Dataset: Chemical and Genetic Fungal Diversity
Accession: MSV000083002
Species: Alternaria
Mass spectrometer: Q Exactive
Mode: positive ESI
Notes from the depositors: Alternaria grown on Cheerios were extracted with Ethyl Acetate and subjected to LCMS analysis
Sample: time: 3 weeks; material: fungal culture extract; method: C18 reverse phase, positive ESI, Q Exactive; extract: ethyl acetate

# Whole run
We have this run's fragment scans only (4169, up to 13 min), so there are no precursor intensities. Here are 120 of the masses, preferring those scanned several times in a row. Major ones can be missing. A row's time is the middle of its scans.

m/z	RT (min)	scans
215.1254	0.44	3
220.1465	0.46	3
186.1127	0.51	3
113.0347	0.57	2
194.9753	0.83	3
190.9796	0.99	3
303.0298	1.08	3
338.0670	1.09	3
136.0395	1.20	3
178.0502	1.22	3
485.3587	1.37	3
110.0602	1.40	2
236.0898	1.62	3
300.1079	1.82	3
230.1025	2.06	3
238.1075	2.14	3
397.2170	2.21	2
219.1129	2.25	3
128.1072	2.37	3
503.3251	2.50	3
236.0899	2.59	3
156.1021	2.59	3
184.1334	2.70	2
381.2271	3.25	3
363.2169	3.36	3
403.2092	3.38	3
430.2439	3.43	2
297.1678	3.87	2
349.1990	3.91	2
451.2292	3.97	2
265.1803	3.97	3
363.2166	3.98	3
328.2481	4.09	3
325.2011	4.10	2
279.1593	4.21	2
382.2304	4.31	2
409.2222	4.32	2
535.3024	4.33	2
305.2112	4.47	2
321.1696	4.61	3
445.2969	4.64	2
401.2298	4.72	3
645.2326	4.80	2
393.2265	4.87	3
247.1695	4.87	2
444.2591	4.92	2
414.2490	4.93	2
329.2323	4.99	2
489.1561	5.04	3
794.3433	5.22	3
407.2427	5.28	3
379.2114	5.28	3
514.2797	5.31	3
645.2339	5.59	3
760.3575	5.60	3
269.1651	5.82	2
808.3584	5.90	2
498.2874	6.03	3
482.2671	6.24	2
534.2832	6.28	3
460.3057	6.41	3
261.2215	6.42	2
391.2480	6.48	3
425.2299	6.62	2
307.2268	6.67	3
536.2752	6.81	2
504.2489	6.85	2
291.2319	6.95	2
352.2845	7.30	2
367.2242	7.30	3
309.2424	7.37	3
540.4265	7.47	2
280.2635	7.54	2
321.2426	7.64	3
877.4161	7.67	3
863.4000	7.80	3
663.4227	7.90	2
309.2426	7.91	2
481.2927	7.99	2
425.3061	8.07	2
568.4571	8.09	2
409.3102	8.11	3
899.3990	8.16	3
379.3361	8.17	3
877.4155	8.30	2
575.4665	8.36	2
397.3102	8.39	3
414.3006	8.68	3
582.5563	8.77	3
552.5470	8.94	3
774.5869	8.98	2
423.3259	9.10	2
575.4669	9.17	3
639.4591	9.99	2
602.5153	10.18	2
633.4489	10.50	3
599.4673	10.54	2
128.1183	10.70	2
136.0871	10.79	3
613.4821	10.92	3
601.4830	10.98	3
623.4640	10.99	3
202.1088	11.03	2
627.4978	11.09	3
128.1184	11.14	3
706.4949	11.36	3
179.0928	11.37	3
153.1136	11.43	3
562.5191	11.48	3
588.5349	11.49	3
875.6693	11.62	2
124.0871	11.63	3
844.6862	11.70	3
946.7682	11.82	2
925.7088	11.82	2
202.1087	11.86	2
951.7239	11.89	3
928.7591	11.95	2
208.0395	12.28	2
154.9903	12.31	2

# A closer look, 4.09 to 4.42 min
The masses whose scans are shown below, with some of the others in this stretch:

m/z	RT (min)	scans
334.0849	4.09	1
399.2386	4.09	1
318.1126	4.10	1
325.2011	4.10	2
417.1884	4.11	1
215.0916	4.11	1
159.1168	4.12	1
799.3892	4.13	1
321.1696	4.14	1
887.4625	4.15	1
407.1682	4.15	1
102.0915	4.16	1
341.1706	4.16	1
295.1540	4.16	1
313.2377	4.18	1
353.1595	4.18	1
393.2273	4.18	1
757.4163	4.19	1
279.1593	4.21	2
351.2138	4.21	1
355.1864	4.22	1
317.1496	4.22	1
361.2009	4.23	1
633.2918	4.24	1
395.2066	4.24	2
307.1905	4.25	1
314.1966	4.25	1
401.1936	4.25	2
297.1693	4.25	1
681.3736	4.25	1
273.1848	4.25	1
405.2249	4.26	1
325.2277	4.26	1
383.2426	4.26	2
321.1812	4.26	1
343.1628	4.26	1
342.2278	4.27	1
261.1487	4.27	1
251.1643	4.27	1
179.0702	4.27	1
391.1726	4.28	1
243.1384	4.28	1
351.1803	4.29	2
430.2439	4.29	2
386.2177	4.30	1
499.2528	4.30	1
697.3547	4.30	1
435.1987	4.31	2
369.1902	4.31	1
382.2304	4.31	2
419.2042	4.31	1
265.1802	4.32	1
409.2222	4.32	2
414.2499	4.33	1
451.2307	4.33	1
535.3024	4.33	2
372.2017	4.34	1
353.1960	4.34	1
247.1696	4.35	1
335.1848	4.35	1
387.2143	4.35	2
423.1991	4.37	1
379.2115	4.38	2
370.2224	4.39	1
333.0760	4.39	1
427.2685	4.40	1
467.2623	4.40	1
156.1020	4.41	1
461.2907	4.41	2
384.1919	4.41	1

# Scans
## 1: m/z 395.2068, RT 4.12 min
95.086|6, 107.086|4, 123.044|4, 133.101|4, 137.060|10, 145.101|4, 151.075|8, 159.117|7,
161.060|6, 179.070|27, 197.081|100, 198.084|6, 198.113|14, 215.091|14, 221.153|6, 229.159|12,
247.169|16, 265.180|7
C21H31O7+; most likely C21H30O7 as [M+H]+. No structure assigned. A better scan would help confirm this.
Structure candidates for C21H30O7 [M+H]+, most likely first:
Emerone C, Cc1oc(=O)c2c(c1C)OC1(C)C(C2)C(C)C(C)(O)OC1C(O)C(=O)C(C)C 31%
not listed 69%
Fragment ions:
265.180 C16H25O3+
247.169 C16H23O2+
229.159 C16H21O+
221.153 C14H21O2+
215.091 C10H15O5+
197.081 C10H13O4+
179.070 C10H11O3+
161.060 C10H9O2+
159.117 C12H15+
151.075 C9H11O2+
145.101 C11H13+
137.060 C8H9O2+
133.101 C10H13+
123.044 C7H7O2+
107.086 C8H11+
95.086 C7H11+

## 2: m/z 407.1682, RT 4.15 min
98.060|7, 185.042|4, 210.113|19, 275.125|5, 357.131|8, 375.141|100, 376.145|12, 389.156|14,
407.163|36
C19H28NaO8+; most likely C19H28O8 as [M+Na]+. No structure assigned.
Fragment ions:
407.163 precursor
389.156 C19H26NaO7+ (H2O lost)
375.141 C18H24NaO7+ (CH4O lost)
275.125 C14H20NaO4+

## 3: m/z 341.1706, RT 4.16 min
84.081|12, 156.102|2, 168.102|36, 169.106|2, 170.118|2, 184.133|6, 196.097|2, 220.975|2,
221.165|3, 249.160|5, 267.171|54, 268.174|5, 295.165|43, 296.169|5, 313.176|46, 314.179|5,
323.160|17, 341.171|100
Ion formula C16H25N2O6+; adduct and structure open.
Fragment ions:
341.171 precursor
323.160 C16H23N2O5+ (H2O lost)
313.176 C15H25N2O5+ (CO lost)
295.165 C15H23N2O4+ (CH2O2 lost)
267.171 C14H23N2O3+ (C2H2O3 lost)
249.160 C14H21N2O2+ (C2H4O4 lost)
221.165 C13H21N2O+
196.097 C10H14NO3+
184.133 C10H18NO2+
168.102 C9H14NO2+
156.102 C8H14NO2+
84.081 C5H10N+

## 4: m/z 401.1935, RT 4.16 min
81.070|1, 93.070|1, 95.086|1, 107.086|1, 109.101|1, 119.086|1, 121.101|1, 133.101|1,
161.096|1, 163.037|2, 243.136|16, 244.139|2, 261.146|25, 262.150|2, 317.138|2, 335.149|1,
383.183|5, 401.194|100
C21H30NaO6+; most likely C21H30O6 as [M+Na]+. No structure assigned.
Fragment ions:
401.194 precursor
383.183 C21H28NaO5+ (H2O lost)
335.149 C18H23O6+ (C3H7Na lost)
317.138 C18H21O5+
261.146 C14H22NaO3+
243.136 C14H20NaO2+
163.037 C7H8NaO3+
133.101 C10H13+
109.101 C8H13+
95.086 C7H11+
93.070 C7H9+
81.070 C6H9+

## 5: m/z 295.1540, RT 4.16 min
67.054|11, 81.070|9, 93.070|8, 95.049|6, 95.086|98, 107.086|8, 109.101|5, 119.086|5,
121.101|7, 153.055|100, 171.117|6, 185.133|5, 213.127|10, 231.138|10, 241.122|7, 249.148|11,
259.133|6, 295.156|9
C16H23O5+; most likely C16H22O5 as [M+H]+. No structure assigned.
Fragment ions:
295.156 precursor
259.133 C16H19O3+ (2 H2O lost)
249.148 C15H21O3+ (CH2O2 lost)
241.122 C16H17O2+ (3 H2O lost)
231.138 C15H19O2+ (CH2O2 + H2O lost)
213.127 C15H17O+
185.133 C14H17+
171.117 C13H15+
153.055 C8H9O3+
119.086 C9H11+
109.101 C8H13+
107.086 C8H11+
95.086 C7H11+
95.049 C6H7O+
93.070 C7H9+
81.070 C6H9+
67.054 C5H7+

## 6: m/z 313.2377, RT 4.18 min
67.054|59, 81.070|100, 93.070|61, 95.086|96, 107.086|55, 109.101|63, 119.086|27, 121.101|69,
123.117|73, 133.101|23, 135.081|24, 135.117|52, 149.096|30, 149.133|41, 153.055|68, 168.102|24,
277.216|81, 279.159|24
Ion formula C18H33O4+; adduct and structure open.
Fragment ions:
277.216 C18H29O2+ (2 H2O lost)
153.055 C8H9O3+
149.133 C11H17+
149.096 C10H13O+
135.117 C10H15+
135.081 C9H11O+
133.101 C10H13+
123.117 C9H15+
119.086 C9H11+
109.101 C8H13+
107.086 C8H11+
95.086 C7H11+
93.070 C7H9+
81.070 C6H9+
67.054 C5H7+

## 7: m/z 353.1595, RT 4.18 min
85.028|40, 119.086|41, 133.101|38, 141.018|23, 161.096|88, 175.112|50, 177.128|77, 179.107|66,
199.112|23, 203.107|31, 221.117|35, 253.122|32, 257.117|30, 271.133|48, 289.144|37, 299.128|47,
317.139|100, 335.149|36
C18H25O7+; most likely C18H24O7 as [M+H]+. No structure assigned.
Fragment ions:
335.149 C18H23O6+ (H2O lost)
317.139 C18H21O5+ (2 H2O lost)
299.128 C18H19O4+ (3 H2O lost)
289.144 C17H21O4+ (CH2O2 + H2O lost)
271.133 C17H19O3+
257.117 C16H17O3+
253.122 C17H17O2+
221.117 C13H17O3+
203.107 C13H15O2+
199.112 C14H15O+
179.107 C11H15O2+
177.128 C12H17O+
175.112 C12H15O+
161.096 C11H13O+
141.018 C6H5O4+
133.101 C10H13+
119.086 C9H11+
85.028 C4H5O2+

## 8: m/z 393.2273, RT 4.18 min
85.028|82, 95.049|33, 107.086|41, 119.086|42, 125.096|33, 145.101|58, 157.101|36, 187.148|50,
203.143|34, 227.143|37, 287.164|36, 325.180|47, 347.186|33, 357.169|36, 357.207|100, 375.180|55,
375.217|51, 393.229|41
Ion formula C22H33O6+; adduct and structure open.
Fragment ions:
393.229 precursor
375.217 C22H31O5+ (H2O lost)
357.207 C22H29O4+ (2 H2O lost)
347.186 C20H27O5+ (C2H6O lost)
325.180 C21H25O3+
287.164 C18H23O3+
227.143 C16H19O+
203.143 C14H19O+
187.148 C14H19+
157.101 C12H13+
145.101 C11H13+
125.096 C8H13O+
119.086 C9H11+
107.086 C8H11+
95.049 C6H7O+
85.028 C4H5O2+

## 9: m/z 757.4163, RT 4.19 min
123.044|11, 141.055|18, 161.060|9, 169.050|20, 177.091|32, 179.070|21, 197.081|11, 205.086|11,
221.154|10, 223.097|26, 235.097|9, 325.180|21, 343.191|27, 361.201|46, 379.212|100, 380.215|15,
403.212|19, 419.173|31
Elutes with scan 4, and the two masses fit one molecule, C21H30O6, as [M+Na]+ there and [2M+H]+ here. So this ion is probably C42H61O12+.
Fragment ions:
403.212 C23H31O6+
379.212 C21H31O6+
361.201 C21H29O5+
343.191 C21H27O4+
325.180 C21H25O3+
235.097 C13H15O4+
223.097 C12H15O4+
221.154 C14H21O2+
205.086 C12H13O3+
197.081 C10H13O4+
179.070 C10H11O3+
177.091 C11H13O2+
169.050 C8H9O4+
161.060 C10H9O2+
141.055 C7H9O3+
123.044 C7H7O2+

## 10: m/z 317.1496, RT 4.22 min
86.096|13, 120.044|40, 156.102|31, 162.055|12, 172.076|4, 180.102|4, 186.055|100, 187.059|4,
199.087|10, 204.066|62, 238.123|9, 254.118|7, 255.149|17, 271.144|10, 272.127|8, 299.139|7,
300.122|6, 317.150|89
Ion formula C17H21N2O4+; adduct and structure open.
Fragment ions:
317.150 precursor
299.139 C17H19N2O3+ (H2O lost)
272.127 C16H18NO3+ (CH3NO lost)
271.144 C16H19N2O2+ (CH2O2 lost)
255.149 C16H19N2O+ (CH2O3 lost)
254.118 C16H16NO2+ (CH5NO2 lost)
238.123 C16H16NO+ (CH5NO3 lost)
204.066 C11H10NO3+
199.087 C12H11N2O+
186.055 C11H8NO2+
180.102 C10H14NO2+
162.055 C9H8NO2+
156.102 C8H14NO2+
120.044 C7H6NO+
86.096 C5H12N+

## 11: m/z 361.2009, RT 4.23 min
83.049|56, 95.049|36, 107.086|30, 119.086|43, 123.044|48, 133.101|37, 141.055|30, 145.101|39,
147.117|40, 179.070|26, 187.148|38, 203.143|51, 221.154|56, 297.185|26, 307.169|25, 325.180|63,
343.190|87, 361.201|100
Ion formula C21H29O5+; adduct and structure open.
Fragment ions:
361.201 precursor
343.190 C21H27O4+ (H2O lost)
325.180 C21H25O3+ (2 H2O lost)
307.169 C21H23O2+ (3 H2O lost)
297.185 C20H25O2+ (CH2O2 + H2O lost)
221.154 C14H21O2+
203.143 C14H19O+
187.148 C14H19+
179.070 C10H11O3+
147.117 C11H15+
145.101 C11H13+
141.055 C7H9O3+
133.101 C10H13+
123.044 C7H7O2+
119.086 C9H11+
107.086 C8H11+
95.049 C6H7O+
83.049 C5H7O+

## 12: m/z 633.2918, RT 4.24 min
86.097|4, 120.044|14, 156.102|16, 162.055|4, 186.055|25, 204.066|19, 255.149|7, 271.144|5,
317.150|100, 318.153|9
The ion at 317.150 would be the monomer if this is a proton-bound dimer. Tentative formulas, best first: C34H41N4O8+, score 0.12. Small ions: 156.102 C8H14NO2+.

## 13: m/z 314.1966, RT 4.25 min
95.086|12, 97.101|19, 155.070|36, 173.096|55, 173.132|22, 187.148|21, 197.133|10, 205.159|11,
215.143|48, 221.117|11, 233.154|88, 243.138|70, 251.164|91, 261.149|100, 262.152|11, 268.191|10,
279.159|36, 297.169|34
Ion formula C16H28NO5+; adduct and structure open.
Fragment ions:
297.169 C16H25O5+ (NH3 lost)
279.159 C16H23O4+ (H2O + NH3 lost)
268.191 C15H26NO3+ (CH2O2 lost)
261.149 C16H21O3+ (2 H2O + NH3 lost)
251.164 C15H23O3+ (CH5NO2 lost)
243.138 C16H19O2+
233.154 C15H21O2+
221.117 C13H17O3+
215.143 C15H19O+
205.159 C14H21O+
197.133 C15H17+
187.148 C14H19+
173.132 C13H17+
155.070 C8H11O3+
97.101 C7H13+
95.086 C7H11+

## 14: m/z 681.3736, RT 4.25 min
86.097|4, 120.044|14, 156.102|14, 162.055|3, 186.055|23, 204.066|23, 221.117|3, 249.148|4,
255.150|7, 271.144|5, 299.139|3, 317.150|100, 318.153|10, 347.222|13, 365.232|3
Tentative formulas, best first: C30H57N4O11S+, score 0.35. Small ions: 156.102 C8H14NO2+.

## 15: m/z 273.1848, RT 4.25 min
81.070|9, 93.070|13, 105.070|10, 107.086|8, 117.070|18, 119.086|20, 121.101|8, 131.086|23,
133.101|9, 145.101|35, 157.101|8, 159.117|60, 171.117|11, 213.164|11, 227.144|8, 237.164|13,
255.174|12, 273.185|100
Ion formula C18H25O2+; adduct and structure open.
Fragment ions:
273.185 precursor
255.174 C18H23O+ (H2O lost)
237.164 C18H21+ (2 H2O lost)
227.144 C16H19O+ (C2H6O lost)
213.164 C16H21+ (C2H4O2 lost)
171.117 C13H15+
159.117 C12H15+
157.101 C12H13+
145.101 C11H13+
133.101 C10H13+
131.086 C10H11+
119.086 C9H11+
117.070 C9H9+
107.086 C8H11+
105.070 C8H9+
93.070 C7H9+
81.070 C6H9+

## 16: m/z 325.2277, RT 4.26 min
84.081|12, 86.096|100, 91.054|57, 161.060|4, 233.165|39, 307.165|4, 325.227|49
Level 2: Denatonium | C21H29N2O | [M]+ | CC[N+](CC)(CC(=O)Nc1c(C)cccc1C)Cc1ccccc1 Isomers are not excluded.
Fragment ions:
325.227 precursor
233.165 C14H21N2O+ (C7H8 lost)
91.054 C7H7+ benzyl/tropylium
86.096 C5H12N+
84.081 C5H10N+

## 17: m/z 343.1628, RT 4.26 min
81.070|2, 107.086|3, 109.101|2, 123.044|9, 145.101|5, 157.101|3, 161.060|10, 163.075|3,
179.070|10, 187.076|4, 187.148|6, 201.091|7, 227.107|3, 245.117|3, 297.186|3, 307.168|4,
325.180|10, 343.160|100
Small ions: 157.101 C12H13+, 145.101 C11H13+, 123.044 C7H7O2+, 109.101 C8H13+, 107.086 C8H11+, 81.070 C6H9+.

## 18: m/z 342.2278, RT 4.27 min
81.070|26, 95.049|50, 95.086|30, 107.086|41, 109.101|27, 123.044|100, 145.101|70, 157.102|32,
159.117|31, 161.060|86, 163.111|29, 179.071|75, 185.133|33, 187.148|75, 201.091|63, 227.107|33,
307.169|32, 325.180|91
Small ions: 163.111 C11H15O+, 123.044 C7H7O2+, 109.101 C8H13+, 107.086 C8H11+, 95.086 C7H11+, 95.049 C6H7O+, 81.070 C6H9+.

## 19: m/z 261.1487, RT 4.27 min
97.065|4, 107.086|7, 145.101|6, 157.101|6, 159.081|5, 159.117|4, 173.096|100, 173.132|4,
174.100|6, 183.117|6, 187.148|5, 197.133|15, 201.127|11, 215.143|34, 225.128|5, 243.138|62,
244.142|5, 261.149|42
Level 3: related to the [M+H]+ ion of Terrecyclic Acid, C=C1C(=O)CC2C3CCC(C(=O)O)C12CC3(C)C, with +C (+12.0000 Da). Formula C16H20O3, [M+H]+. The link is tentative.
Fragment ions:
261.149 precursor
243.138 C16H19O2+ (H2O lost)
225.128 C16H17O+ (2 H2O lost)
215.143 C15H19O+ (CH2O2 lost)
201.127 C14H17O+ (C2H4O2 lost)
197.133 C15H17+ (CH2O2 + H2O lost)
187.148 C14H19+ (C2H2O3 lost)
183.117 C14H15+ (C2H6O3 lost)
173.132 C13H17+ (C3H4O3 lost)
173.096 C12H13O+ (C4H8O2 lost)
159.117 C12H15+
159.081 C11H11O+
157.101 C12H13+
145.101 C11H13+
107.086 C8H11+

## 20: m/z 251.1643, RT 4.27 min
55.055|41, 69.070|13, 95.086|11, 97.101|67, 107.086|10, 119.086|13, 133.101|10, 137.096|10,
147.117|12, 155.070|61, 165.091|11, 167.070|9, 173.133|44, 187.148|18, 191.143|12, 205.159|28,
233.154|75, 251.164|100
Ion formula C15H23O3+; adduct and structure open.
Fragment ions:
251.164 precursor
233.154 C15H21O2+ (H2O lost)
205.159 C14H21O+ (CH2O2 lost)
191.143 C13H19O+ (C2H4O2 lost)
187.148 C14H19+ (CH2O2 + H2O lost)
173.133 C13H17+ (C2H6O3 lost)
167.070 C9H11O3+ (C6H12 lost)
165.091 C10H13O2+ (C5H10O lost)
155.070 C8H11O3+ (C7H12 lost)
147.117 C11H15+
137.096 C9H13O+
133.101 C10H13+
119.086 C9H11+
107.086 C8H11+
97.101 C7H13+
95.086 C7H11+
69.070 C5H9+
55.055 C4H7+

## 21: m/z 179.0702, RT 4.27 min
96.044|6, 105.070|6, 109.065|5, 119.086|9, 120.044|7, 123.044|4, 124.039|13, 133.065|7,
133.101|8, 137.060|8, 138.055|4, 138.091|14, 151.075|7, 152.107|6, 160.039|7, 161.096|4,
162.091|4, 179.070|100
Mass differences fit CO to 151.075, C2H2O to 137.060, CH2O2 to 133.065, C2H2O3 to 105.070. Small ions: 151.075 C9H11O2+, 138.055 C7H8NO2+, 137.060 C8H9O2+, 124.039 C6H6NO2+, 123.044 C7H7O2+, 119.086 C9H11+, 109.065 C7H9O+, 105.070 C8H9+.

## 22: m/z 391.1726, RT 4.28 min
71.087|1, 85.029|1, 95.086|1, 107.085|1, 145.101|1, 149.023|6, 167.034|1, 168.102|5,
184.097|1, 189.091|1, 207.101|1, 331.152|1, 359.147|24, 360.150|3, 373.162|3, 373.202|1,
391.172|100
C19H28NaO7+; most likely C19H28O7 as [M+Na]+. No structure assigned.
Fragment ions:
391.172 precursor
373.162 C19H26NaO6+ (H2O lost)
359.147 C18H24NaO6+ (CH4O lost)
149.023 C8H5O3+

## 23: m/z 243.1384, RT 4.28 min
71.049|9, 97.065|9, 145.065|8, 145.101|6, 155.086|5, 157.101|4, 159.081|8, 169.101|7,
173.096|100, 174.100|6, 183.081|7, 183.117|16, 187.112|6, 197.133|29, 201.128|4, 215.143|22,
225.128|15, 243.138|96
Appears at about the same time as scan 19, and together they fit one molecule, C16H20O3, as [M+H]+ there and [M+H-H2O]+ here. The ion is then C16H19O2+.
Fragment ions:
243.138 precursor
225.128 C16H17O+ (H2O lost)
215.143 C15H19O+ (CO lost)
201.128 C14H17O+ (C2H2O lost)
197.133 C15H17+ (CH2O2 lost)
187.112 C13H15O+ (C3H4O lost)
183.117 C14H15+ (C2H4O2 lost)
183.081 C13H11O+ (C3H8O lost)
173.096 C12H13O+ (C4H6O lost)
169.101 C13H13+ (C3H6O2 lost)
159.081 C11H11O+ (C5H8O lost)
155.086 C12H11+ (C4H8O2 lost)
145.101 C11H13+ (C5H6O2 lost)
145.065 C10H9O+ (C6H10O lost)
97.065 C6H9O+
71.049 C4H7O+

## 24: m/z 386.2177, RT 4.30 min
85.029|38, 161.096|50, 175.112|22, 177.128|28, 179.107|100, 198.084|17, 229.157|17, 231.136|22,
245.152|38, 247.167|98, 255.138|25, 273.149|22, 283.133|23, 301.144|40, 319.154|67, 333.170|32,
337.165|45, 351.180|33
Appears at about the same time as scan 22, and the two masses fit one molecule, C19H28O7, as [M+Na]+ there and [M+NH4]+ here. The ion is then C19H32NO7+.
Fragment ions:
351.180 C19H27O6+ (H2O + NH3 lost)
337.165 C18H25O6+
333.170 C19H25O5+ (2 H2O + NH3 lost)
319.154 C18H23O5+
301.144 C18H21O4+
283.133 C18H19O3+
273.149 C17H21O3+
255.138 C17H19O2+
179.107 C11H15O2+
177.128 C12H17O+
175.112 C12H15O+
161.096 C11H13O+
85.029 C4H5O2+

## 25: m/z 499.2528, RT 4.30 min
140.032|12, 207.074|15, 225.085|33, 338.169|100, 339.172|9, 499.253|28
Best ion formula, uncertain: C24H36N4NaO6+.
Fragment ions:
499.253 precursor
338.169 C14H25N3NaO5+
225.085 C8H14N2NaO4+
207.074 C8H12N2NaO3+
140.032 C4H7NNaO3+

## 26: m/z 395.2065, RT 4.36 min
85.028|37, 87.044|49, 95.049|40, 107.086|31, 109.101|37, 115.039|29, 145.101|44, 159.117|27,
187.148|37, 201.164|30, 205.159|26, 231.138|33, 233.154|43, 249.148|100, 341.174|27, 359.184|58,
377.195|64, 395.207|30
Best ion formula, uncertain: C21H31O7+.
Fragment ions:
395.207 precursor
377.195 C21H29O6+ (H2O lost)
359.184 C21H27O5+ (2 H2O lost)
249.148 C15H21O3+
233.154 C15H21O2+
231.138 C15H19O2+
205.159 C14H21O+
201.164 C15H21+
187.148 C14H19+
159.117 C12H15+
145.101 C11H13+
115.039 C5H7O3+
109.101 C8H13+
107.086 C8H11+
95.049 C6H7O+
87.044 C4H7O2+
85.028 C4H5O2+

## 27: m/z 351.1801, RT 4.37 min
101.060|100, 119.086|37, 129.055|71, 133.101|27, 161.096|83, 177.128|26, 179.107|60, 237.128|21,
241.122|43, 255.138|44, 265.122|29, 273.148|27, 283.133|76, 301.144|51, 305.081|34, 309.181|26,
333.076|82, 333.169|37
Ion formula C19H27O6+; adduct and structure open.
Fragment ions:
333.169 C19H25O5+ (H2O lost)
301.144 C18H21O4+
283.133 C18H19O3+
273.148 C17H21O3+ (C2H6O3 lost)
265.122 C18H17O2+
255.138 C17H19O2+
241.122 C16H17O2+
237.128 C17H17O+
179.107 C11H15O2+
177.128 C12H17O+
161.096 C11H13O+
133.101 C10H13+
129.055 C6H9O3+
119.086 C9H11+
101.060 C5H9O2+

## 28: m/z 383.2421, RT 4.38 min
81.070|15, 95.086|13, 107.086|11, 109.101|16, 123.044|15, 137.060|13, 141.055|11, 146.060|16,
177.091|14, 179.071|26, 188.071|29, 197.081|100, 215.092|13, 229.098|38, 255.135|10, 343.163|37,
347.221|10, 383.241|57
C21H35O6+; most likely C21H34O6 as [M+H]+. No structure assigned.
Fragment ions:
383.241 precursor
215.092 C10H15O5+
197.081 C10H13O4+
179.071 C10H11O3+
177.091 C11H13O2+
141.055 C7H9O3+
137.060 C8H9O2+
123.044 C7H7O2+
109.101 C8H13+
107.086 C8H11+
95.086 C7H11+
81.070 C6H9+

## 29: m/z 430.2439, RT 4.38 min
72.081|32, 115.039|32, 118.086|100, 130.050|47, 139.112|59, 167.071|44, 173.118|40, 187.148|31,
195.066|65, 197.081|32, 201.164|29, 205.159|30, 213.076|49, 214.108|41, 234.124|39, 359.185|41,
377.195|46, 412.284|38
Best ion formula, uncertain: C21H36NO8+.
Fragment ions:
377.195 C21H29O6+ (2 H2O + NH3 lost)
359.185 C21H27O5+
234.124 C14H18O3+•
214.108 C10H16NO4+
213.076 C10H13O5+
205.159 C14H21O+
201.164 C15H21+
197.081 C10H13O4+
195.066 C10H11O4+
187.148 C14H19+
173.118 C9H17O3+
167.071 C9H11O3+
139.112 C9H15O+
115.039 C5H7O3+

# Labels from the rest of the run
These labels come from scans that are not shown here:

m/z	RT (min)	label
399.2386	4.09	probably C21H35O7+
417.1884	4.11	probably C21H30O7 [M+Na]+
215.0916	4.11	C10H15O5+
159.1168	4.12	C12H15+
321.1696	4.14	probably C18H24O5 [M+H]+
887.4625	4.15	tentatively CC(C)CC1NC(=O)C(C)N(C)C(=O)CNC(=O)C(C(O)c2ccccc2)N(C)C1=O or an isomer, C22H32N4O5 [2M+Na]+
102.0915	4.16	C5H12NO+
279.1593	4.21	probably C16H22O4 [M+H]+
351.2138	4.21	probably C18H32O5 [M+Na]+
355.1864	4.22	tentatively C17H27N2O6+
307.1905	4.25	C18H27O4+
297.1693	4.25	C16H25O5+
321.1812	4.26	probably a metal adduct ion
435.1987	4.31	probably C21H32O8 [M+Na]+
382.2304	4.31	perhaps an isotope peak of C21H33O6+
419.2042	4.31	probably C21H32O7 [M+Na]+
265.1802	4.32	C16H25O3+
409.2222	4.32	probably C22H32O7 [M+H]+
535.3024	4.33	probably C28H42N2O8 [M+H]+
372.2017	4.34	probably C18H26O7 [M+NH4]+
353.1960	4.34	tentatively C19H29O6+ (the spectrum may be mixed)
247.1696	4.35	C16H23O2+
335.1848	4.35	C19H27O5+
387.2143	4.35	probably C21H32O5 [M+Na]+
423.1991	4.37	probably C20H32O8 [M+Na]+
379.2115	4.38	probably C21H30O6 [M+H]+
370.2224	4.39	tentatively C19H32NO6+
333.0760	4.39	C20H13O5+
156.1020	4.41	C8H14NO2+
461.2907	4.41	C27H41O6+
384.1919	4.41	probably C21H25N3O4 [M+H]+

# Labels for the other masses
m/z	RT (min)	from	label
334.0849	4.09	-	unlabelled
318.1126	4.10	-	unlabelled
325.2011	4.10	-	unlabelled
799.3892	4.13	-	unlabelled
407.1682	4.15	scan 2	probably C19H28O8 [M+Na]+
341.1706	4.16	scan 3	C16H25N2O6+
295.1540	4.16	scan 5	probably C16H22O5 [M+H]+
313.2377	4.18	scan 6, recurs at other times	C18H33O4+ (perhaps background, or a peak's tail)
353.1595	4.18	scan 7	probably C18H24O7 [M+H]+
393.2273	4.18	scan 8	C22H33O6+
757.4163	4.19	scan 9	tentatively C42H61O12+
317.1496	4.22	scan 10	C17H21N2O4+
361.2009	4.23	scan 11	C21H29O5+
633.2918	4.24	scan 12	unlabelled
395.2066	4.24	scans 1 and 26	probably C21H30O7 [M+H]+
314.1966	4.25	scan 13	C16H28NO5+
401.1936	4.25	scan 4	probably C21H30O6 [M+Na]+
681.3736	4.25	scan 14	unlabelled
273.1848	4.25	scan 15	C18H25O2+
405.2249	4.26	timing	probably [M+Na]+ of the molecule that gives 383.2426 (C21H34O6)
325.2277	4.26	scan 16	putatively Denatonium, C21H29N2O [M]+, usually a lab contaminant
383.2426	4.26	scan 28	probably C21H34O6 [M+H]+
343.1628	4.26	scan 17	unlabelled
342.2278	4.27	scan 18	unlabelled
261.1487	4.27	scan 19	probably C16H20O3 [M+H]+
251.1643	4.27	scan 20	C15H23O3+
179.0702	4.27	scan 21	unlabelled
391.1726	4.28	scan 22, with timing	probably [M+Na]+ of the molecule that gives 386.2177 (C19H28O7)
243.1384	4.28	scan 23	C16H19O2+
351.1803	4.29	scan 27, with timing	probably [M+H-H2O]+ of the molecule that gives 386.2177 (C19H28O7)
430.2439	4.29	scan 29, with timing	probably [M+NH4]+ of the molecule that gives 435.1987 (C21H32O8)
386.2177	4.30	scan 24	probably C19H28O7 [M+NH4]+
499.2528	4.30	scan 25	tentatively C24H36N4NaO6+
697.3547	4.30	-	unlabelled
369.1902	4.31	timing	probably [M+H]+ of the molecule that gives 386.2177 (C19H28O7)
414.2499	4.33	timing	probably [M+NH4]+ of the molecule that gives 419.2042 (C21H32O7)
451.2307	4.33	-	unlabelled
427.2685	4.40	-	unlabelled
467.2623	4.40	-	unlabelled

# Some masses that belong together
- At 4.26 min, 2 masses probably come from one molecule, C21H34O6: 383.2426 [M+H]+ and 405.2249 [M+Na]+.
- At 4.30 min, 4 masses probably come from one molecule, C19H28O7: 386.2177 [M+NH4]+, 369.1902 [M+H]+, 391.1726 [M+Na]+ and 351.1803 [M+H-H2O]+.
- At 4.31 min, 2 masses probably come from one molecule, C21H32O8: 435.1987 [M+Na]+ and 430.2439 [M+NH4]+.
- At 4.31 min, 2 masses probably come from one molecule, C21H32O7: 419.2042 [M+Na]+ and 414.2499 [M+NH4]+.